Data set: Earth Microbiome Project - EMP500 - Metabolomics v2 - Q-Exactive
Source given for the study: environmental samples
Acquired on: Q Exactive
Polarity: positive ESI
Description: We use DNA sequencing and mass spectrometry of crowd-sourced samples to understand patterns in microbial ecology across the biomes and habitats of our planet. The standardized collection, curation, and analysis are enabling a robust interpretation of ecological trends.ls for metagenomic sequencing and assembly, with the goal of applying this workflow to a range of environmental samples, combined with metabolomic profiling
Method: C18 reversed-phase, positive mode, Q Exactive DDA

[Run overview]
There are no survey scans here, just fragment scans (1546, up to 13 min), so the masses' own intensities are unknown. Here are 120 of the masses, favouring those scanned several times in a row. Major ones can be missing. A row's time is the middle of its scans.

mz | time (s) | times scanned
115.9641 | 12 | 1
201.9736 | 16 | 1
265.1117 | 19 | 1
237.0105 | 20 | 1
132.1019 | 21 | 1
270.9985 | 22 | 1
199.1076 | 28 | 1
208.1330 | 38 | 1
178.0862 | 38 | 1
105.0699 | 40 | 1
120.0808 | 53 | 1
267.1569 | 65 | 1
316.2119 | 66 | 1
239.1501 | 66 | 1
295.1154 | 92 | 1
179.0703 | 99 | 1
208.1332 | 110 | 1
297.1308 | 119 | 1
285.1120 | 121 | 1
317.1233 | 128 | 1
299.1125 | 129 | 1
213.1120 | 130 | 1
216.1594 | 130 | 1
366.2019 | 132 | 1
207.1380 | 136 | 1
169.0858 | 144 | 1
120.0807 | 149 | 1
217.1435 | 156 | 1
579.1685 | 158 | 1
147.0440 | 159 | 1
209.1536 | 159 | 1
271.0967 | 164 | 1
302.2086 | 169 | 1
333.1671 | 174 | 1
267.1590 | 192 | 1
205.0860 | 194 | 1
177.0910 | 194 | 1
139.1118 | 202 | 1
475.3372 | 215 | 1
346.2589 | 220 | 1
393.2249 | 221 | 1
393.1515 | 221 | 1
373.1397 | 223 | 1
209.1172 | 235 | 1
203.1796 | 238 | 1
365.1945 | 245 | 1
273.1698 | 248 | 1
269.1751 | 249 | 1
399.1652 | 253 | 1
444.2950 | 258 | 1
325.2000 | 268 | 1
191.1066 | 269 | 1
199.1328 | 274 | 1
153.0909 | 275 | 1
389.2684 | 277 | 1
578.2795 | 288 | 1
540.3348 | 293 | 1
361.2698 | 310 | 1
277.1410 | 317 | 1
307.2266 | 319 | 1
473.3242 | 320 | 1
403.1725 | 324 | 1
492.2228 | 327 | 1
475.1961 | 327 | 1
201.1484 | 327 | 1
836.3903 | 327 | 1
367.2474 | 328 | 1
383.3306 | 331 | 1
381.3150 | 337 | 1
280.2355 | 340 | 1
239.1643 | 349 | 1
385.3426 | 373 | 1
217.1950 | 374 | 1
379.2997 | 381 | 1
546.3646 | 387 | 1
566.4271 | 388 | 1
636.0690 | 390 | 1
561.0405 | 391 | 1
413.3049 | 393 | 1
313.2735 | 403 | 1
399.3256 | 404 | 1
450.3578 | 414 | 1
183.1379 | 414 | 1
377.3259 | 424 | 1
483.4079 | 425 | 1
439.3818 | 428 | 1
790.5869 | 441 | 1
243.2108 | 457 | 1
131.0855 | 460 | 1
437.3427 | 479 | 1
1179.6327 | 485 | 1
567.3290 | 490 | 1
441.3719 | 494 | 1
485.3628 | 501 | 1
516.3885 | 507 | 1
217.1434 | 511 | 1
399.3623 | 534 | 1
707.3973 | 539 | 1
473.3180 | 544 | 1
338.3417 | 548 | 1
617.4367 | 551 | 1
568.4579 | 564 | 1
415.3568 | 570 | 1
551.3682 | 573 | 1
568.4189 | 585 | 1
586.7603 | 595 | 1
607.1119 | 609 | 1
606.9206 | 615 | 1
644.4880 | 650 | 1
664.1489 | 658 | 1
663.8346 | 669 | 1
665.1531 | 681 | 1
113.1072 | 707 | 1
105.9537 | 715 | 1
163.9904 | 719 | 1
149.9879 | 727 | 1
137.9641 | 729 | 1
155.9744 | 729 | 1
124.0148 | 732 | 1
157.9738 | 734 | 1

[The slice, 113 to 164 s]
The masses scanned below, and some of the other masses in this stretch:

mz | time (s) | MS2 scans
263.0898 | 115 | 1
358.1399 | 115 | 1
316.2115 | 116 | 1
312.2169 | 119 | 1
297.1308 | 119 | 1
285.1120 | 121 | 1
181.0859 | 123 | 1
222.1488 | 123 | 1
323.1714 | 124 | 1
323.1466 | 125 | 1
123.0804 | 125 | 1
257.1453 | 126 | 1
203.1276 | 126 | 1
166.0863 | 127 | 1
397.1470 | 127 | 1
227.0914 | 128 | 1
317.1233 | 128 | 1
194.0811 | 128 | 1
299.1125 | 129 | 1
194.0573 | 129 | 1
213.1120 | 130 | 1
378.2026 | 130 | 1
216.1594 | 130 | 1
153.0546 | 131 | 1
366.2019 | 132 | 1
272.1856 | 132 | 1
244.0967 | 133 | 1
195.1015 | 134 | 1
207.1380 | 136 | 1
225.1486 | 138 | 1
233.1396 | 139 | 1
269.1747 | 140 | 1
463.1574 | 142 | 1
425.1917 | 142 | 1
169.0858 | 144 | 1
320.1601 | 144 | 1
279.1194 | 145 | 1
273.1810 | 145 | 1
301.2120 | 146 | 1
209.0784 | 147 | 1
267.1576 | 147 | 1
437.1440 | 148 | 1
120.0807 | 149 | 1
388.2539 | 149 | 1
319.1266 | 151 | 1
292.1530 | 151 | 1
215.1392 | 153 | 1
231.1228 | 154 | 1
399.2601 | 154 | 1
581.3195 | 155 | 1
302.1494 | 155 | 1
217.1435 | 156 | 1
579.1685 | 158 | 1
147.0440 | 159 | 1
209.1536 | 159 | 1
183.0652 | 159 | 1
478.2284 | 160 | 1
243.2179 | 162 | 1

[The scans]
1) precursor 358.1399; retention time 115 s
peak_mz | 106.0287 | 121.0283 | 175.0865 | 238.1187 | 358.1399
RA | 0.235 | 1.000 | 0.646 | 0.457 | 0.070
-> C18H20N3O5+; most likely C18H19N3O5 as [M+H]+. No structure assigned. Likely class: Carboxylic acids and derivatives.
Peaks:
- 106.0287 = C6H4NO+
- 121.0283 = C7H5O2+
- 175.0865 = C10H11N2O+
- 238.1187 = C11H16N3O3+
- 358.1399 = C18H20N3O5+ precursor

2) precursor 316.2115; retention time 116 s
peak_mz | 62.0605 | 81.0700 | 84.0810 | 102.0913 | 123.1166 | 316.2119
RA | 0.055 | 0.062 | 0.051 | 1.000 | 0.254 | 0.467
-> C16H30NO5+; most likely C16H29NO5 as [M+H]+. No structure assigned. Likely class: Fatty Acyls.
Peaks:
- 62.0605 = C2H8NO+
- 81.0700 = C6H9+
- 84.0810 = C5H10N+
- 102.0913 = C5H12NO+
- 123.1166 = C9H15+
- 316.2119 = C16H30NO5+ precursor
Chance of each structure for C16H29NO5 [M+H]+:
- COC(=O)CCC(=O)OCCN1C(C)(C)CC(O)CC1(C)C 0.11
- CC1(C)CC(OC(=O)CCCC(=O)O)CC(C)(C)N1CCO (in silico) 0.03
- COC(=O)CCC(=O)OC1CC(C)(C)N(CCO)C(C)(C)C1 (in silico) 0.03
- none of these 0.83

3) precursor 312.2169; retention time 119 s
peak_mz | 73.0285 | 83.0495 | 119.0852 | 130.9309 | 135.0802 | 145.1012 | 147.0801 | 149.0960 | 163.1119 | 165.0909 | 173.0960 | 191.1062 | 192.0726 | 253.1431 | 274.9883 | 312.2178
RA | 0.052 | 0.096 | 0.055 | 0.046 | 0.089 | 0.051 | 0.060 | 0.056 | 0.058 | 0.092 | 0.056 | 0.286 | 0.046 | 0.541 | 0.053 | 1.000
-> C17H30NO4+; most likely C17H30NO4 as [M]+. No structure assigned.
Peaks:
- 73.0285 = C3H5O2+
- 83.0495 = C5H7O+
- 119.0852 = C9H11+
- 135.0802 = C9H11O+
- 145.1012 = C11H13+
- 147.0801 = C10H11O+
- 149.0960 = C10H13O+
- 163.1119 = C11H15O+
- 165.0909 = C10H13O2+
- 253.1431 = C14H21O4+ (C3H9N lost)
- 312.2178 = C17H30NO4+ precursor
Chance of each structure for C17H30NO4 [M]+:
- C[N+](C)(C)CCOC(=O)CC1CCC(=O)C1CC=CCCO (in silico) 0.11
- none of these 0.89

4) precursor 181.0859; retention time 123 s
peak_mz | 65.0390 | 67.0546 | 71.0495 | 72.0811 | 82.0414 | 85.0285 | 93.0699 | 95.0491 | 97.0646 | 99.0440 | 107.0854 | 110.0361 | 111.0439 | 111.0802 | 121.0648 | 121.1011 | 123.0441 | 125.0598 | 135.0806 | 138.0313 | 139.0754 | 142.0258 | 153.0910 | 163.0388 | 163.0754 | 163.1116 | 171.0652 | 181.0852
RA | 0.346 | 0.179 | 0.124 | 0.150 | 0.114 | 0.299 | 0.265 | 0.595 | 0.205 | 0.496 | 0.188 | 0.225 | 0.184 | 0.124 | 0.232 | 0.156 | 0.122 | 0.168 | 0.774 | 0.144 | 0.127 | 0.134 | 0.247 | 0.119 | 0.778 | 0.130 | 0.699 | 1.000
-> Composition C10H13O3+; not identified further.
Peaks:
- 65.0390 = C5H5+
- 67.0546 = C5H7+
- 71.0495 = C4H7O+
- 85.0285 = C4H5O2+ (C6H8O lost)
- 93.0699 = C7H9+ (C3H4O3 lost)
- 95.0491 = C6H7O+ (C4H6O2 lost)
- 97.0646 = C6H9O+ (C4H4O2 lost)
- 99.0440 = C5H7O2+ (C5H6O lost)
- 107.0854 = C8H11+ (C2H2O3 lost)
- 110.0361 = C6H6O2+•
- 111.0439 = C6H7O2+ (C4H6O lost)
- 111.0802 = C7H11O+ (C3H2O2 lost)
- 121.0648 = C8H9O+ (C2H4O2 lost)
- 123.0441 = C7H7O2+ (C3H6O lost)
- 125.0598 = C7H9O2+ (C3H4O lost)
- 135.0806 = C9H11O+ (CH2O2 lost)
- 138.0313 = C7H6O3+•
- 139.0754 = C8H11O2+ (C2H2O lost)
- 153.0910 = C9H13O2+ (CO lost)
- 163.0754 = C10H11O2+ (H2O lost)
- 181.0852 = C10H13O3+ precursor

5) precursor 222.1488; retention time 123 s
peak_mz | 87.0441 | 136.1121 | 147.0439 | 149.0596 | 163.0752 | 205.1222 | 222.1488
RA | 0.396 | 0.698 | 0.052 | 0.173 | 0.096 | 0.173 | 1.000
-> Composition C13H20NO2+; not identified further.
Peaks:
- 87.0441 = C4H7O2+
- 136.1121 = C9H14N+ (C4H6O2 lost)
- 149.0596 = C9H9O2+ (C4H11N lost)
- 163.0752 = C10H11O2+ (C3H9N lost)
- 205.1222 = C13H17O2+ (NH3 lost)
- 222.1488 = C13H20NO2+ precursor

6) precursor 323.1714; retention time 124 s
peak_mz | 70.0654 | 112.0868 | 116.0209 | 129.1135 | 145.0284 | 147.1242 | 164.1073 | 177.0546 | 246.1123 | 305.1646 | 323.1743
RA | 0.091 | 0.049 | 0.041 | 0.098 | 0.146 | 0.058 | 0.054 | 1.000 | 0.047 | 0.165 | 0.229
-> C15H23N4O4+; most likely C15H22N4O4 as [M+H]+. No structure assigned.
Peaks:
- 70.0654 = C4H8N+
- 112.0868 = C5H10N3+
- 129.1135 = C5H13N4+
- 145.0284 = C9H5O2+
- 147.1242 = C5H15N4O+
- 164.1073 = C10H14NO+
- 177.0546 = C10H9O3+
- 246.1123 = C14H16NO3+ (CH7N3O lost)
- 323.1743 = C15H23N4O4+ precursor

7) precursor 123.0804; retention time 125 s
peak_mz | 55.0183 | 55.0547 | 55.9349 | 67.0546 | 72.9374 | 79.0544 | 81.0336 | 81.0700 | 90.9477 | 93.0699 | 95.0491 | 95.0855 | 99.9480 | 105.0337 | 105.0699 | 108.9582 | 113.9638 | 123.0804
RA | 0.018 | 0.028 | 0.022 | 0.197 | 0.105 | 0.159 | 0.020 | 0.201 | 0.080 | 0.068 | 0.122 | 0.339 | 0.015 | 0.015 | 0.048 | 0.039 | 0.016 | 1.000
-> Composition C8H11O+; not identified further.
Peaks:
- 55.0183 = C3H3O+ (C5H8 lost)
- 55.0547 = C4H7+ (C4H4O lost)
- 67.0546 = C5H7+ (C3H4O lost)
- 79.0544 = C6H7+ (C2H4O lost)
- 81.0336 = C5H5O+ (C3H6 lost)
- 81.0700 = C6H9+ (C2H2O lost)
- 93.0699 = C7H9+ (CH2O lost)
- 95.0491 = C6H7O+ (C2H4 lost)
- 95.0855 = C7H11+ (CO lost)
- 105.0699 = C8H9+ (H2O lost)
- 123.0804 = C8H11O+ precursor

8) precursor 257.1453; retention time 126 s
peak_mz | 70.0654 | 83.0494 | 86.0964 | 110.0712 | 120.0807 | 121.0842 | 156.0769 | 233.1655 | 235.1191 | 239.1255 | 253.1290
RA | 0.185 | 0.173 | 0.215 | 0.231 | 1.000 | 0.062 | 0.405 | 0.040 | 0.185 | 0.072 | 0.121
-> Fragments with one fitting formula: 86.0964 C5H12N+, 70.0654 C4H8N+. Possible markers: 86.0964 (leucine or isoleucine immonium), 70.0654 (proline immonium).

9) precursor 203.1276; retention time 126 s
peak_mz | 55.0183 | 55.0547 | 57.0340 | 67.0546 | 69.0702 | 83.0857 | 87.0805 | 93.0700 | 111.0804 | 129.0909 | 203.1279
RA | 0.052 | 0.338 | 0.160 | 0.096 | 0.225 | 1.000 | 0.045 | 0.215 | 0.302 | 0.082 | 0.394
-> Composition C10H19O4+; not identified further.
Peaks:
- 55.0183 = C3H3O+
- 55.0547 = C4H7+
- 57.0340 = C3H5O+
- 67.0546 = C5H7+
- 69.0702 = C5H9+
- 83.0857 = C6H11+
- 87.0805 = C5H11O+
- 93.0700 = C7H9+
- 111.0804 = C7H11O+ (C3H8O3 lost)
- 129.0909 = C7H13O2+ (C3H6O2 lost)
- 203.1279 = C10H19O4+ precursor
Chance of each structure:
- O=C(CCCCCCO)OCC(O)CO as [M+H-H2O]+ (in silico) 0.11
- 2,3-dihydroxypropyl hept-4-enoate, CCC=CCCC(=O)OCC(O)CO as [M+H]+ 0.04
- none of these 0.85

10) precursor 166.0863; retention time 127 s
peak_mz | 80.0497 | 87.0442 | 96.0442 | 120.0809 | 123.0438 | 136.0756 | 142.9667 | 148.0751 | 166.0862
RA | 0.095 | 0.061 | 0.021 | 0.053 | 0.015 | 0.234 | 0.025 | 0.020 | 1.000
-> Composition C9H12NO2+; not identified further.
Peaks:
- 80.0497 = C5H6N+ (C4H6O2 lost)
- 87.0442 = C4H7O2+ (C5H5N lost)
- 96.0442 = C5H6NO+ (C4H6O lost)
- 120.0809 = C8H10N+ (CH2O2 lost)
- 123.0438 = C7H7O2+ (C2H5N lost)
- 136.0756 = C8H10NO+ (CH2O lost)
- 148.0751 = C9H10NO+ (H2O lost)
- 166.0862 = C9H12NO2+ precursor

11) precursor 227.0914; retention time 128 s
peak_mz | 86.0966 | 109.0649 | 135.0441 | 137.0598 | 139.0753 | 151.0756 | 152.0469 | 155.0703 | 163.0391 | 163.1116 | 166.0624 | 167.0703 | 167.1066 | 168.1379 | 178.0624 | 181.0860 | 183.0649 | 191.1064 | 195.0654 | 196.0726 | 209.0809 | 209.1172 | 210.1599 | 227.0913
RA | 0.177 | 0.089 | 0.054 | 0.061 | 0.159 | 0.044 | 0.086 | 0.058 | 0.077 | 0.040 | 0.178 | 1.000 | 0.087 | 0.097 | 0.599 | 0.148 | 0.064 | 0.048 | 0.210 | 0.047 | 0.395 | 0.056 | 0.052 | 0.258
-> Formula only (level 4): ion C11H15O5+; adduct uncertain.
Peaks:
- 109.0649 = C7H9O+
- 135.0441 = C8H7O2+ (C3H8O3 lost)
- 137.0598 = C8H9O2+ (C3H6O3 lost)
- 139.0753 = C8H11O2+ (C3H4O3 lost)
- 151.0756 = C9H11O2+ (C2H4O3 lost)
- 155.0703 = C8H11O3+ (C3H4O2 lost)
- 163.0391 = C9H7O3+
- 166.0624 = C9H10O3+•
- 167.0703 = C9H11O3+ (C2H4O2 lost)
- 178.0624 = C10H10O3+•
- 181.0860 = C10H13O3+ (CH2O2 lost)
- 183.0649 = C9H11O4+ (C2H4O lost)
- 195.0654 = C10H11O4+ (CH4O lost)
- 209.0809 = C11H13O4+ (H2O lost)
- 227.0913 = C11H15O5+ precursor

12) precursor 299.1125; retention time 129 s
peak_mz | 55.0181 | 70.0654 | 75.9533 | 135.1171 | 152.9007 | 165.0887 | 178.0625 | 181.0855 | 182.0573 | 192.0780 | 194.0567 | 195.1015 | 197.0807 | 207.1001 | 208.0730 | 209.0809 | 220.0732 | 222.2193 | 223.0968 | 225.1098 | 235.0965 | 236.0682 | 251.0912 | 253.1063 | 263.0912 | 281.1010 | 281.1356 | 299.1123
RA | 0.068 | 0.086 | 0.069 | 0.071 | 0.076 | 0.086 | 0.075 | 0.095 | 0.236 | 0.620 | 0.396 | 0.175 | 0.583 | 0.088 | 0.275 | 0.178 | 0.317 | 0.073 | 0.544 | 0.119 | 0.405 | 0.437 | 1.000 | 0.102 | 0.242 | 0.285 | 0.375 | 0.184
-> Composition C14H19O7+; not identified further.
Peaks:
- 55.0181 = C3H3O+
- 135.1171 = C10H15+
- 181.0855 = C10H13O3+
- 182.0573 = C9H10O4+•
- 192.0780 = C11H12O3+•
- 194.0567 = C10H10O4+•
- 195.1015 = C11H15O3+
- 197.0807 = C10H13O4+
- 208.0730 = C11H12O4+•
- 209.0809 = C11H13O4+ (C3H6O3 lost)
- 220.0732 = C12H12O4+•
- 223.0968 = C12H15O4+ (C2H4O3 lost)
- 235.0965 = C13H15O4+ (CH2O2 + H2O lost)
- 236.0682 = C12H12O5+•
- 251.0912 = C13H15O5+ (CH4O2 lost)
- 253.1063 = C13H17O5+ (CH2O2 lost)
- 263.0912 = C14H15O5+ (2 H2O lost)
- 281.1010 = C14H17O6+ (H2O lost)
- 299.1123 = C14H19O7+ precursor

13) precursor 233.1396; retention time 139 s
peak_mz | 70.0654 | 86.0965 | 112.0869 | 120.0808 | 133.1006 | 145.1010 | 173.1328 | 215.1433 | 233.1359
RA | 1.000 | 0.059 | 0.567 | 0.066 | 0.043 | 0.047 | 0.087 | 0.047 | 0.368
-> C12H17N4O+; most likely C12H16N4O as [M+H]+. No structure assigned.
Peaks:
- 70.0654 = C4H8N+
- 86.0965 = C5H12N+
- 112.0869 = C5H10N3+
- 120.0808 = C8H10N+
- 133.1006 = C10H13+
Chance of each structure:
- Verofylline, CCC(C)Cn1c(=O)n(C)c(=O)c2[nH]c(C)nc21 as [M+H-H2O]+ 0.11
- 1-carbamimidoyl-N-phenylpyrrolidine-2-carboxamide, N=C(N)N1CCCC1C(=O)Nc1ccccc1 as [M+H]+ 0.05
- 4-azido-1-methyl-4-phenylpiperidin-3-ol, CN1CCC(N=[N+]=[N-])(c2ccccc2)C(O)C1 as [M+H]+ 0.04
- none of these 0.80

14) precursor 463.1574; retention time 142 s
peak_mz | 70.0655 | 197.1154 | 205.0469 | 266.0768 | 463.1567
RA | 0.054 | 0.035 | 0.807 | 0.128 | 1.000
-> C21H28NaO10+; most likely C21H28O10 as [M+Na]+. No structure assigned.
Peaks:
- 197.1154 = C9H18NaO3+
- 205.0469 = C9H10NaO4+
- 266.0768 = C11H15NaO6+•
- 463.1567 = C21H28NaO10+ precursor
Chance of each structure for C21H28O10 [M+Na]+:
- COc1cc(C(O)C(CO)Oc2c(OC)cc(C(O)C(O)CO)cc2OC)ccc1O 0.39
- none of these 0.61

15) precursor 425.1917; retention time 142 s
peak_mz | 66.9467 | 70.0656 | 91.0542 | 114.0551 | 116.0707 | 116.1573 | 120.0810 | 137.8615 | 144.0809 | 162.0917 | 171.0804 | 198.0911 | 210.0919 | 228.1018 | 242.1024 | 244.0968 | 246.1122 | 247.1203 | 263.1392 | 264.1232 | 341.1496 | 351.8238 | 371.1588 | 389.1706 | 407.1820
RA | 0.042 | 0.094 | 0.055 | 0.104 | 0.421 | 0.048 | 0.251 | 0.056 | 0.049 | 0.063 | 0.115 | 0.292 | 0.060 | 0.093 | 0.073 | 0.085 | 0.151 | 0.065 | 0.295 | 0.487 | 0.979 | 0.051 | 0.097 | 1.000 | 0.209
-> C20H29N2O8+; most likely C20H28N2O8 as [M+H]+. No structure assigned. Likely class: Carboxylic acids and derivatives.
Peaks:
- 70.0656 = C4H8N+
- 91.0542 = C7H7+
- 114.0551 = C5H8NO2+
- 116.0707 = C5H10NO2+
- 120.0810 = C8H10N+
- 144.0809 = C10H10N+
- 162.0917 = C10H12NO+
- 171.0804 = C12H11O+
- 198.0911 = C13H12NO+
- 210.0919 = C14H12NO+
- 228.1018 = C14H14NO2+
- 242.1024 = C11H16NO5+
- 244.0968 = C14H14NO3+
- 246.1122 = C14H16NO3+
- 263.1392 = C14H19N2O3+
- 264.1232 = C14H18NO4+
- 341.1496 = C19H21N2O4+
- 389.1706 = C20H25N2O6+ (2 H2O lost)
- 407.1820 = C20H27N2O7+ (H2O lost)
Chance of each structure for C20H28N2O8 [M+H]+:
- O=C(CNC(Cc1ccccc1)C(=O)N1CCCC1C(=O)O)C(O)C(O)C(O)CO (in silico) 0.13
- O=C(O)C1CCCN1C(=O)C(Cc1ccccc1)NCC1(O)OC(CO)C(O)C1O (in silico) 0.04
- none of these 0.83

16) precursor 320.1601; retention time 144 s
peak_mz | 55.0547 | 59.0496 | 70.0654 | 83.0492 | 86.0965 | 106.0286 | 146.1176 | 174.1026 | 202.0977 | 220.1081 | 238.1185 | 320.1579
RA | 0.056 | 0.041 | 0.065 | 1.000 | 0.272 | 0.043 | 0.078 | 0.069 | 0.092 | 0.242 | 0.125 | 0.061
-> Tentative composition C16H22N3O4+.
Peaks:
- 55.0547 = C4H7+
- 59.0496 = C3H7O+
- 70.0654 = C4H8N+
- 83.0492 = C5H7O+
- 86.0965 = C5H12N+
- 106.0286 = C6H4NO+
- 146.1176 = C7H16NO2+
- 174.1026 = C10H12N3+
- 202.0977 = C11H12N3O+
- 220.1081 = C11H14N3O2+
- 238.1185 = C11H16N3O3+ (C5H6O lost)
- 320.1579 = C16H22N3O4+ precursor

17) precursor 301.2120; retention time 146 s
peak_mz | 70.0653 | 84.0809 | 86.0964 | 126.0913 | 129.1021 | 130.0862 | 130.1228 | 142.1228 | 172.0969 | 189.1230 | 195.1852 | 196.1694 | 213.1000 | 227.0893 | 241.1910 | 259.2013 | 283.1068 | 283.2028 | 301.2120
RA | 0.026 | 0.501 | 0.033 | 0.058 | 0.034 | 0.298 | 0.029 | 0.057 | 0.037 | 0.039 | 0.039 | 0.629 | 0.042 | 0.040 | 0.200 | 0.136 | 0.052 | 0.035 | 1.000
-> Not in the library, but it fragments like a known compound (CCCNCCCCC(NC(C)=O)C(=O)O) offset by +70.0419 = +C4H6O. (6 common, 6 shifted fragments) So [M+H]+ of C15H28N2O4. The link is tentative.
Peaks:
- 84.0809 = C5H10N+
- 86.0964 = C5H12N+
- 126.0913 = C7H12NO+
- 130.0862 = C6H12NO2+
- 172.0969 = C8H14NO3+
- 196.1694 = C12H22NO+
- 241.1910 = C13H25N2O2+ (C2H4O2 lost)
- 259.2013 = C13H27N2O3+ (C2H2O lost)
- 301.2120 = C15H29N2O4+ precursor

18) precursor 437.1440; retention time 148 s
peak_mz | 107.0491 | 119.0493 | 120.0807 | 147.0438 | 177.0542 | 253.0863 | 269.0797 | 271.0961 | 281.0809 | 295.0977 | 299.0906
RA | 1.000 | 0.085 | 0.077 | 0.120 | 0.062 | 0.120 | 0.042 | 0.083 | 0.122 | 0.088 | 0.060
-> C21H25O10+; most likely C21H24O10 as [M+H]+. No structure assigned. Likely class: Linear 1,3-diarylpropanoids.
Peaks:
- 107.0491 = C7H7O+
- 119.0493 = C8H7O+
- 147.0438 = C9H7O2+
- 177.0542 = C10H9O3+
- 253.0863 = C16H13O3+
- 271.0961 = C16H15O4+
- 299.0906 = C17H15O5+

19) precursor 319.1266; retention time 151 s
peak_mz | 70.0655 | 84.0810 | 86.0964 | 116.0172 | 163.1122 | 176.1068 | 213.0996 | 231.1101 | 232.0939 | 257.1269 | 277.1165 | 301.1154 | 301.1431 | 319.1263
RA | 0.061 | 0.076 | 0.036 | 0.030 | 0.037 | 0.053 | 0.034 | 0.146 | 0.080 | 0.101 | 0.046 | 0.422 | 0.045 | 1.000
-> C14H20N2NaO5+; most likely C14H20N2O5 as [M+Na]+. No structure assigned.
Peaks:
- 70.0655 = C4H8N+
- 84.0810 = C5H10N+
- 86.0964 = C5H12N+
- 163.1122 = C11H15O+
- 176.1068 = C11H14NO+
- 213.0996 = C11H14N2NaO+
- 231.1101 = C11H16N2NaO2+ (C3H4O3 lost)
- 232.0939 = C11H15NNaO3+ (C3H5NO2 lost)
- 257.1269 = C13H18N2NaO2+ (CH2O3 lost)
- 277.1165 = C12H18N2NaO4+ (C2H2O lost)
- 301.1154 = C14H18N2NaO4+ (H2O lost)
- 319.1263 = C14H20N2NaO5+ precursor
Chance of each structure for C14H20N2O5 [M+Na]+:
- CC(=O)NC(CCCCn1c(C=O)ccc1CO)C(=O)O (in silico) 0.20
- CC=CC1CC(C(=O)O)N2C(=O)CC(O)C(NC(C)=O)C12 0.07
- none of these 0.73

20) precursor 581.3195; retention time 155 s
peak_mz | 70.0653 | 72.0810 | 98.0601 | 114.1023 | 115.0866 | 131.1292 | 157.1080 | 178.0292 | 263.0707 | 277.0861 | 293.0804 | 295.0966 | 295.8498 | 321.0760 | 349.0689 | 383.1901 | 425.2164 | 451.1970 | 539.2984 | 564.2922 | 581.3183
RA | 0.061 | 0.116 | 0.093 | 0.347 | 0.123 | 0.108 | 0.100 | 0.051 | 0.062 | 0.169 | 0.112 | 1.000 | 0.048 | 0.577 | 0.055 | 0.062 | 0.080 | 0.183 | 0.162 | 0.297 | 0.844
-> C29H41N8O5+; most likely C29H40N8O5 as [M+H]+. No structure assigned. Likely class: 2-arylbenzofuran flavonoids.
Peaks:
- 70.0653 = C4H8N+
- 72.0810 = C4H10N+
- 98.0601 = C5H8NO+
- 114.1023 = C5H12N3+
- 115.0866 = C5H11N2O+
- 131.1292 = C5H15N4+
- 157.1080 = C6H13N4O+
- 263.0707 = C17H11O3+
- 277.0861 = C18H13O3+
- 293.0804 = C18H13O4+
- 295.0966 = C18H15O4+
- 321.0760 = C19H13O5+
- 451.1970 = C24H27N4O5+
- 539.2984 = C28H39N6O5+ (CH2N2 lost)
- 564.2922 = C29H38N7O5+ (NH3 lost)
- 581.3183 = C29H41N8O5+ precursor
Chance of each structure for C29H40N8O5 [M+H]+:
- Hordatine B, COc1cc(C=CC(=O)NCCCCNC(=N)N)cc2c1OC(c1ccc(O)cc1)C2C(=O)NCCCCNC(=N)N 0.46
- COc1cc(C2Oc3ccc(C=CC(=O)NCCCCNC(=N)N)cc3C2C(=O)NCCCCNC(=N)N)ccc1O (in silico) 0.04
- none of these 0.50

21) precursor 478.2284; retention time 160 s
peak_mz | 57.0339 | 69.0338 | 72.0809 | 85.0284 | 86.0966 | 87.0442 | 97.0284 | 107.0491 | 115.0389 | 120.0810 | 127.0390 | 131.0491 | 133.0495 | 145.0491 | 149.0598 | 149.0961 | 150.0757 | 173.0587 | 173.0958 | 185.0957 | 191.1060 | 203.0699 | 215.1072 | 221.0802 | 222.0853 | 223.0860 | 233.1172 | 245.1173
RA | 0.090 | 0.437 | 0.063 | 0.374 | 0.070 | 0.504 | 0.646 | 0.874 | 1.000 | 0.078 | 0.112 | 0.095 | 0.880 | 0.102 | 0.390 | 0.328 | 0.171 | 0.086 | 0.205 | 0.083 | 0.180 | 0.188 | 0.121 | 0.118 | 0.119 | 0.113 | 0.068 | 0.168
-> Composition C21H36NO11+; not identified further.
Peaks:
- 57.0339 = C3H5O+
- 69.0338 = C4H5O+
- 85.0284 = C4H5O2+
- 87.0442 = C4H7O2+
- 97.0284 = C5H5O2+
- 107.0491 = C7H7O+
- 115.0389 = C5H7O3+
- 127.0390 = C6H7O3+
- 131.0491 = C9H7O+
- 133.0495 = C5H9O4+
- 145.0491 = C6H9O4+
- 149.0598 = C9H9O2+
- 149.0961 = C10H13O+
- 150.0757 = C5H12NO4+
- 173.0587 = C11H9O2+
- 173.0958 = C12H13O+
- 185.0957 = C13H13O+
- 191.1060 = C12H15O2+
- 203.0699 = C12H11O3+
- 215.1072 = C14H15O2+
- 221.0802 = C12H13O4+
- 233.1172 = C14H17O3+
- 245.1173 = C15H17O3+

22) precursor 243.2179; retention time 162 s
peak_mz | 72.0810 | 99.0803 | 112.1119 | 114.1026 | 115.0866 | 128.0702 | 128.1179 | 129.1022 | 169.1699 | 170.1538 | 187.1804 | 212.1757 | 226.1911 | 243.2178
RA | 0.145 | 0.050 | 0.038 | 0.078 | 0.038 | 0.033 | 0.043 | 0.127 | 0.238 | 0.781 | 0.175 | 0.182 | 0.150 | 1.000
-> C12H27N4O+; most likely C12H26N4O as [M+H]+. No structure assigned.
Peaks:
- 72.0810 = C4H10N+
- 99.0803 = C6H11O+
- 112.1119 = C7H14N+
- 114.1026 = C5H12N3+
- 115.0866 = C5H11N2O+
- 128.1179 = C6H14N3+
- 129.1022 = C6H13N2O+
- 169.1699 = C10H21N2+ (C2H6N2O lost)
- 170.1538 = C10H20NO+ (C2H7N3 lost)
- 187.1804 = C10H23N2O+ (C2H4N2 lost)
- 212.1757 = C11H22N3O+ (CH5N lost)
- 226.1911 = C12H24N3O+ (NH3 lost)
- 243.2178 = C12H27N4O+ precursor

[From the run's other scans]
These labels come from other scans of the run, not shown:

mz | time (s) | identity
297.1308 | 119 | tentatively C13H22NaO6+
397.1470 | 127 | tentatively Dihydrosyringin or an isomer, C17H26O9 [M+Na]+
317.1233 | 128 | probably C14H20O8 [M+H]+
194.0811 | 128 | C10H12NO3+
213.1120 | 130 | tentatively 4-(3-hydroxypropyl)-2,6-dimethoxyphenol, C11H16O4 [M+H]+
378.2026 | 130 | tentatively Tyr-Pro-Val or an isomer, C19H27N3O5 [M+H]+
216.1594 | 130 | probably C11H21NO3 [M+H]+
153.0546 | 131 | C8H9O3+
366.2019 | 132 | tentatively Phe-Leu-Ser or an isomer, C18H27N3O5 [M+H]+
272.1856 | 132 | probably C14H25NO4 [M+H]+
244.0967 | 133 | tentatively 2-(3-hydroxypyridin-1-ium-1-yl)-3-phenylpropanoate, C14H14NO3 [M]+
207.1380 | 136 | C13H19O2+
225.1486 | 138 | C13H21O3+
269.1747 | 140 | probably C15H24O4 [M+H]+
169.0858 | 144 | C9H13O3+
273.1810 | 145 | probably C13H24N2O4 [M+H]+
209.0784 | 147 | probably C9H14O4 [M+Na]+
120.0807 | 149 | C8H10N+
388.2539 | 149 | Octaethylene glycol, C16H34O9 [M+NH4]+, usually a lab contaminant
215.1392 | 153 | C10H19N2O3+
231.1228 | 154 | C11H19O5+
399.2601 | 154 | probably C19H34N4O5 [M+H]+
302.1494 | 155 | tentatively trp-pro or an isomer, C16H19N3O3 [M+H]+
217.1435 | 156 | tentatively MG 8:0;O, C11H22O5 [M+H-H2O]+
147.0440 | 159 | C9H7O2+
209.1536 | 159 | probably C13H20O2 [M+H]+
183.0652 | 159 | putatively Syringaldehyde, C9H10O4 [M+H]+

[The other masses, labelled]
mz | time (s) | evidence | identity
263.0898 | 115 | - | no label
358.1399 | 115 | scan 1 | probably C18H19N3O5 [M+H]+
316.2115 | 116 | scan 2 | probably C16H29NO5 [M+H]+
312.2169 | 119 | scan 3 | probably C17H30NO4 [M]+
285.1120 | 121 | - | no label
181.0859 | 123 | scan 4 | C10H13O3+
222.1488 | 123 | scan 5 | C13H20NO2+
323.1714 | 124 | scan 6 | probably C15H22N4O4 [M+H]+
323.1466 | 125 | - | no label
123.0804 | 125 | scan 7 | C8H11O+
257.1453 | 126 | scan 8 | no label
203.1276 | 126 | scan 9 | C10H19O4+
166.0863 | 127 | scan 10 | C9H12NO2+
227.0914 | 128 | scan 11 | C11H15O5+
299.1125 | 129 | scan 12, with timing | probably [M+H-H2O]+ of the molecule that gives 317.1233 (C14H20O8)
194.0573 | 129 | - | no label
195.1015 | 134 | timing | probably [M+H-H2O]+ of the molecule that gives 213.1120 (tentatively 4-(3-hydroxypropyl)-2,6-dimethoxyphenol)
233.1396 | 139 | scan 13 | probably C12H16N4O [M+H]+
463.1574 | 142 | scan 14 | probably C21H28O10 [M+Na]+
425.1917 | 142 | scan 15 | probably C20H28N2O8 [M+H]+
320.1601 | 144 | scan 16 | tentatively C16H22N3O4+
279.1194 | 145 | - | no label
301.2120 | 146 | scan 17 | probably C15H28N2O4 [M+H]+
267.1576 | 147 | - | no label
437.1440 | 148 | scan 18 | probably C21H24O10 [M+H]+
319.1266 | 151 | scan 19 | probably C14H20N2O5 [M+Na]+
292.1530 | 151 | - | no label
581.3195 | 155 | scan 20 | probably C29H40N8O5 [M+H]+
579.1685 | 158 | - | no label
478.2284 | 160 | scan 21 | C21H36NO11+
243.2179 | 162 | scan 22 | probably C12H26N4O [M+H]+

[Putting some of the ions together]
- At 128 s, 2 masses probably come from one molecule, C14H20O8: 317.1233 [M+H]+ and 299.1125 [M+H-H2O]+.
- At 130 s, 2 masses probably come from one molecule, tentatively 4-(3-hydroxypropyl)-2,6-dimethoxyphenol (C11H16O4): 213.1120 [M+H]+ and 195.1015 [M+H-H2O]+.